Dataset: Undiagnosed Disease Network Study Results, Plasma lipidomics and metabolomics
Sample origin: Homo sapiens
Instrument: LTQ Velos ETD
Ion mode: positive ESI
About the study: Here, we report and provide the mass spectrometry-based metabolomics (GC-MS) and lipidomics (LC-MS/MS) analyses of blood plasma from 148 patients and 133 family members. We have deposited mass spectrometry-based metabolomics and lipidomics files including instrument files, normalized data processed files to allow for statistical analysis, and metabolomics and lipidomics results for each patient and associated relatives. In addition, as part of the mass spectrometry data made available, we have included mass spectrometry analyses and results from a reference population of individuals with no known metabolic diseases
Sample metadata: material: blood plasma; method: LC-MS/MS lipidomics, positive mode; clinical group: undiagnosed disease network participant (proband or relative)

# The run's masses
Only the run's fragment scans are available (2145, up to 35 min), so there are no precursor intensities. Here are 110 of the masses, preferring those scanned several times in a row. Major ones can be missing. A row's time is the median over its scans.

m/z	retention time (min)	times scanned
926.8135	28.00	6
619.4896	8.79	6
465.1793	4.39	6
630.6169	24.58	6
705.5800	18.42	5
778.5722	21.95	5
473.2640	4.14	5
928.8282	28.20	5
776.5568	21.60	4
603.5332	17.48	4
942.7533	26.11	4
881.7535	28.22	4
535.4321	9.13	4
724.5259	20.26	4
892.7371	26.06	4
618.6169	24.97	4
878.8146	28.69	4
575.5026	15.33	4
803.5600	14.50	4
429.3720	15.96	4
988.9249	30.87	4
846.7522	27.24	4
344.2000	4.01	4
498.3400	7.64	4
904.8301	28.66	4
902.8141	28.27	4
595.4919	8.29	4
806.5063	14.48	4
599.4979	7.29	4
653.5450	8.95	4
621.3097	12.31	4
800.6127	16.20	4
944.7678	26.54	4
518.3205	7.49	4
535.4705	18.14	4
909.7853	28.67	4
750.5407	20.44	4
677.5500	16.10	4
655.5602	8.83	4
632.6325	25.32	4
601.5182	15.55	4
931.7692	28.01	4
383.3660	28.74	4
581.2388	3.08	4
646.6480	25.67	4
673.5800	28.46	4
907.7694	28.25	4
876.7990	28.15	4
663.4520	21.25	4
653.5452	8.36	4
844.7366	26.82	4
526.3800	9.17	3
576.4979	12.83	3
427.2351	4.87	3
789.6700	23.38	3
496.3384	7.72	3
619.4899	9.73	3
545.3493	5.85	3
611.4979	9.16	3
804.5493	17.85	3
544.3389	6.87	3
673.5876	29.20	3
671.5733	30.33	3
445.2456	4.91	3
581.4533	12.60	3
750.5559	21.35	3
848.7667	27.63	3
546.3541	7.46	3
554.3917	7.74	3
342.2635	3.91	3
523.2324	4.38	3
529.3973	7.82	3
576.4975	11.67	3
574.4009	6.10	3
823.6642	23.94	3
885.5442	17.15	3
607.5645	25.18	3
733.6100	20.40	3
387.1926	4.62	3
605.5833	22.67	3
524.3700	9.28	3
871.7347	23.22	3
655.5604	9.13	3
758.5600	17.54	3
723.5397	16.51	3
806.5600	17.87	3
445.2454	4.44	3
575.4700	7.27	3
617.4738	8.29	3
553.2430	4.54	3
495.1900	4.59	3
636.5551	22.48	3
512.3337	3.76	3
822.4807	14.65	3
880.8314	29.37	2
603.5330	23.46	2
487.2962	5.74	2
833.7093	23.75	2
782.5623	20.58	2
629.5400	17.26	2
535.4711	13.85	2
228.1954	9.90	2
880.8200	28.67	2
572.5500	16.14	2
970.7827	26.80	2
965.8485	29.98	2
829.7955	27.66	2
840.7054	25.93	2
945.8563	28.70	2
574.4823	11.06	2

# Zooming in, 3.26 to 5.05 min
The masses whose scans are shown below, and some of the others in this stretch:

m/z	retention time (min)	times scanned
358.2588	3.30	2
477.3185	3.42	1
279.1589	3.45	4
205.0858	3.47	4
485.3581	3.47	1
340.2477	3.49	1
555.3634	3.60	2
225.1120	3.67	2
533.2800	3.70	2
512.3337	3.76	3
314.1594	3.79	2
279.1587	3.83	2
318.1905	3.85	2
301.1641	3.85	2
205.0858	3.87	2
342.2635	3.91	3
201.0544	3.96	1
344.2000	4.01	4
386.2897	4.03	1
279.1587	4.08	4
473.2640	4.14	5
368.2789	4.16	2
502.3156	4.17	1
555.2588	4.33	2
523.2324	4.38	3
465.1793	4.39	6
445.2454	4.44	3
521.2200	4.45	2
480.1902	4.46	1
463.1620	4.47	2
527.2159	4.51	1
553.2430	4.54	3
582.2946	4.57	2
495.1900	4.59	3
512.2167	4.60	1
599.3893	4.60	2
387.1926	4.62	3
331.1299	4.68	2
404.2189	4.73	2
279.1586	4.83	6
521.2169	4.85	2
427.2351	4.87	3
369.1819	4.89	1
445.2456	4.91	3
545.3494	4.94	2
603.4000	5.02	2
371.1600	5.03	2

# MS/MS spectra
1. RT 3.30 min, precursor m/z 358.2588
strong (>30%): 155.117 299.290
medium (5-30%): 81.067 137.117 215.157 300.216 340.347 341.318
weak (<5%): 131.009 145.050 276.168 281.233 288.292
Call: Composition C19H36NO5+; not identified further. This scan alone may not settle the call. Some main peaks are unassigned, so the spectrum may be mixed.

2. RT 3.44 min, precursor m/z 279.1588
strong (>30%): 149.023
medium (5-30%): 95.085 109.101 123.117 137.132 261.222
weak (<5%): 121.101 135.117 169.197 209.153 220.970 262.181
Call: Likely formula C16H22O4 ([M+H]+, ion C16H23O4+). Likely class: Benzene and substituted derivatives.
Peaks:
  95.085 C7H11+
  109.101 C8H13+
  123.117 C9H15+
  137.132 C10H17+
  149.023 C8H5O3+

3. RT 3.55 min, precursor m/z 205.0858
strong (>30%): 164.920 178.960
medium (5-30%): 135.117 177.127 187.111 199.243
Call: Tentative composition C12H13O3+. This scan alone may not settle the call.

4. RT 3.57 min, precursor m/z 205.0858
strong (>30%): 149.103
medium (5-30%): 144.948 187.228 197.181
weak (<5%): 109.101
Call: Tentative composition C12H13O3+. This scan alone may not settle the call. Some main peaks are unassigned, so the spectrum may be mixed.

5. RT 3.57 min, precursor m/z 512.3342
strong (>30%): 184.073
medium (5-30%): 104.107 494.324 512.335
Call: A weak lead: LPC 16:0;O, C24H50NO8P, [M+H]+.
Peaks:
  104.107 C5H14NO+
  184.073 C5H15NO4P+
  494.324 C24H49NO7P+ (loss of H2O)
  512.335 C24H51NO8P+ precursor

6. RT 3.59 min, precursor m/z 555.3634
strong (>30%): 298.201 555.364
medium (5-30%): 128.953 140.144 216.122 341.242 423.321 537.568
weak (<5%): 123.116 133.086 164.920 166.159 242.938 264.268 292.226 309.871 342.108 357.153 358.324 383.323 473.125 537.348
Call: Precursor loses C5H8O4 to 423.321. By mass alone: 166.159 C11H20N+, 140.144 C9H18N+, 133.086 C6H13O3+, 123.116 C9H15+. Tentative formulas, best first: C29H51N2O8+ 0.12. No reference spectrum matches.

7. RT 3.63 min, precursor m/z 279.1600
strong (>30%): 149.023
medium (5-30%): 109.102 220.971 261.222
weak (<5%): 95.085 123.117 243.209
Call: [M+H]+ of C16H22O4; a weak lead is Dibutyl phthalate, CCCCOC(=O)c1ccccc1C(=O)OCCCC or something close to it.
Peaks:
  95.085 C7H11+
  109.102 C8H13+
  123.117 C9H15+
  149.023 C8H5O3+

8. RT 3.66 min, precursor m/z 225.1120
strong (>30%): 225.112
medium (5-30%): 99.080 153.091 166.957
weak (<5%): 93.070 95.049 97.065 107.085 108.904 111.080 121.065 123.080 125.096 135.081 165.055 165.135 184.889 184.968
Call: Likely formula C12H16O4 ([M+H]+, ion C12H17O4+). This scan alone may not settle the call.
Peaks:
  97.065 C6H9O+
  99.080 C6H11O+
  107.085 C8H11+
  111.080 C7H11O+
  123.080 C8H11O+
  125.096 C8H13O+
  153.091 C9H13O2+ (loss of C3H4O2)
  165.055 C9H9O3+ (loss of C3H8O)
  225.112 C12H17O4+ precursor

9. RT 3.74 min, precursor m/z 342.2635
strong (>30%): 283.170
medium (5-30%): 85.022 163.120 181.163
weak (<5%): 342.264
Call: Composition C19H36NO4+; not identified further. This scan alone may not settle the call. Some main peaks are unassigned, so the spectrum may be mixed.

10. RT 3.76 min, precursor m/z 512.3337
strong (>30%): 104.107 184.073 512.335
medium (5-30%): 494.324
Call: A weak lead: LPC 16:0;O, C24H50NO8P, [M+H]+.
Peaks:
  104.107 C5H14NO+
  184.073 C5H15NO4P+
  494.324 C24H49NO7P+ (loss of H2O)
  512.335 C24H51NO8P+ precursor

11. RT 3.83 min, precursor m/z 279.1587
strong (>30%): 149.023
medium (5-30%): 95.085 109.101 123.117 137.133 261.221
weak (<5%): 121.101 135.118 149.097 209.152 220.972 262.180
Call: Likely formula C16H22O4 ([M+H]+, ion C16H23O4+). Likely class: Benzene and substituted derivatives.
Peaks:
  95.085 C7H11+
  109.101 C8H13+
  123.117 C9H15+
  137.133 C10H17+
  149.023 C8H5O3+

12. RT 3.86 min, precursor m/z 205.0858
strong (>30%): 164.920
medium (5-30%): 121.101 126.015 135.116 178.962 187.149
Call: Tentative composition C12H13O3+. This scan alone may not settle the call.

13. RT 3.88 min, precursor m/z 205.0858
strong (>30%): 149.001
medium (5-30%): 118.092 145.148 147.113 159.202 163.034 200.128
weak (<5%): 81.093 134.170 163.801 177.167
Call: Composition C12H13O3+; not identified further. This scan alone may not settle the call. Some main peaks are unassigned, so the spectrum may be mixed.

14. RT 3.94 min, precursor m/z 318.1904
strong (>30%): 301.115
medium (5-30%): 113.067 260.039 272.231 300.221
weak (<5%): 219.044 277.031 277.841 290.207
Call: Tentative composition C15H28NO6+. This scan alone may not settle the call. Some main peaks are unassigned, so the spectrum may be mixed.

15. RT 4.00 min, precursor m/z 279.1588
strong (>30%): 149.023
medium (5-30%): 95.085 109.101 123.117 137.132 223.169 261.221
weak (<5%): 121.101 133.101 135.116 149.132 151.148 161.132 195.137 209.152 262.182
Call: Likely formula C16H22O4 ([M+H]+, ion C16H23O4+).
Peaks:
  95.085 C7H11+
  109.101 C8H13+
  121.101 C9H13+
  123.117 C9H15+
  137.132 C10H17+
  149.023 C8H5O3+
  151.148 C11H19+
  223.169 C14H23O2+ (loss of C2O2)

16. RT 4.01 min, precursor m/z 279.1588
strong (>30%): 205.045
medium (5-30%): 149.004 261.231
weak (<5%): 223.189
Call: Composition C16H23O4+; not identified further. This scan alone may not settle the call. Some main peaks are unassigned, so the spectrum may be mixed.

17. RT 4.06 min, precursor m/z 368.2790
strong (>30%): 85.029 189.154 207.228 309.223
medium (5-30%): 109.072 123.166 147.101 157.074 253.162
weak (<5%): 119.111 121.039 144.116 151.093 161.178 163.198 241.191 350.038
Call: Tentative composition C21H38NO4+. This scan alone may not settle the call. Some main peaks are unassigned, so the spectrum may be mixed.

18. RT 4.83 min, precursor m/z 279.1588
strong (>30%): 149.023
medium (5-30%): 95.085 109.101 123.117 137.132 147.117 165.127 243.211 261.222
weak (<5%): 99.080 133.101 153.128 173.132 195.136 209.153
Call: Likely formula C16H22O4 ([M+H]+, ion C16H23O4+). Likely class: Benzene and substituted derivatives.
Peaks:
  95.085 C7H11+
  99.080 C6H11O+
  109.101 C8H13+
  123.117 C9H15+
  137.132 C10H17+
  147.117 C11H15+
  149.023 C8H5O3+
  165.127 C11H17O+
  173.132 C13H17+

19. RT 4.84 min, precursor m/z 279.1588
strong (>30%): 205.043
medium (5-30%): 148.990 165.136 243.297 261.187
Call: Composition C16H23O4+; not identified further. This scan alone may not settle the call. Some main peaks are unassigned, so the spectrum may be mixed.

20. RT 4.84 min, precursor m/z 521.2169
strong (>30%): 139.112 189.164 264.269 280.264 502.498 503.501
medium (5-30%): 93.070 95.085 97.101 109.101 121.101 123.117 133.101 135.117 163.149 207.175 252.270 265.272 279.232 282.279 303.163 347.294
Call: By mass alone: 163.149 C12H19+, 139.112 C9H15O+, 135.117 C10H15+, 133.101 C10H13+, 123.117 C9H15+, 121.101 C9H13+, 109.101 C8H13+, 97.101 C7H13+, 95.085 C7H11+, 93.070 C7H9+. No confident formula. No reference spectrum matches.

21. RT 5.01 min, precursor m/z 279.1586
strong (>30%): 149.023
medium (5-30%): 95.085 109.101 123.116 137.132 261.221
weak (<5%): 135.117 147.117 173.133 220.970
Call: Likely formula C16H22O4 ([M+H]+, ion C16H23O4+).
Peaks:
  95.085 C7H11+
  109.101 C8H13+
  123.116 C9H15+
  135.117 C10H15+
  137.132 C10H17+
  149.023 C8H5O3+

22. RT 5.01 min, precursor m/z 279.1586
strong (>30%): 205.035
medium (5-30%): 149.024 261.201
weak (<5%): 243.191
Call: Composition C16H23O4+; not identified further. This scan alone may not settle the call. Some main peaks are unassigned, so the spectrum may be mixed.

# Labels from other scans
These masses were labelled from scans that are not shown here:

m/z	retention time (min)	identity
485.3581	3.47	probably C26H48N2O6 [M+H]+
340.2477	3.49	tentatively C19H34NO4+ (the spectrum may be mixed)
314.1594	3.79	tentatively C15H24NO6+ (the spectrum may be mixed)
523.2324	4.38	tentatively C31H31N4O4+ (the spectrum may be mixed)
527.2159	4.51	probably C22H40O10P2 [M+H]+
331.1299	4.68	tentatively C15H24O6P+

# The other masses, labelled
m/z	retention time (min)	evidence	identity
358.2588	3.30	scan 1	probably C19H36NO5+ (the spectrum may be mixed)
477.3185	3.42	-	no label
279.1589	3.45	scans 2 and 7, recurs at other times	tentatively Dibutyl phthalate or an isomer, C16H22O4 [M+H]+, usually a lab contaminant (perhaps background, or a peak's tail)
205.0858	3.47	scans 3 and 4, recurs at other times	tentatively C12H13O3+ (perhaps background, or a peak's tail)
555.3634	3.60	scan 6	no label
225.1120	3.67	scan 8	probably C12H16O4 [M+H]+
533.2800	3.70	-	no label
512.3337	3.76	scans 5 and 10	tentatively LPC 16:0;O, C24H50NO8P [M+H]+
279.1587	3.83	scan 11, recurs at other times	probably C16H22O4 [M+H]+ (perhaps background, or a peak's tail)
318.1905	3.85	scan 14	tentatively C15H28NO6+ (the spectrum may be mixed)
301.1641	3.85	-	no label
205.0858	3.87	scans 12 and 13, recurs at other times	tentatively C12H13O3+ (perhaps background, or a peak's tail)
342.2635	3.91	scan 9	probably C19H36NO4+ (the spectrum may be mixed)
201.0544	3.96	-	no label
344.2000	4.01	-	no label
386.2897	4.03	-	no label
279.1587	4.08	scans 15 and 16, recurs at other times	probably C16H22O4 [M+H]+ (perhaps background, or a peak's tail)
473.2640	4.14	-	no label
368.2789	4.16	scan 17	tentatively C21H38NO4+ (the spectrum may be mixed)
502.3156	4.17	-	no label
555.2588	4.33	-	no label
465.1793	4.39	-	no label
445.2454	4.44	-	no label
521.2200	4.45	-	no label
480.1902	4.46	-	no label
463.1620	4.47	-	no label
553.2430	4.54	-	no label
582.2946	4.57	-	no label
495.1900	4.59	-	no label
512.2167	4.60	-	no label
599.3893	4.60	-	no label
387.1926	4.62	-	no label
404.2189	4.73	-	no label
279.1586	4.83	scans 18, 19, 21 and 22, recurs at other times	probably C16H22O4 [M+H]+ (perhaps background, or a peak's tail)
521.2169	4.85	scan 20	no label
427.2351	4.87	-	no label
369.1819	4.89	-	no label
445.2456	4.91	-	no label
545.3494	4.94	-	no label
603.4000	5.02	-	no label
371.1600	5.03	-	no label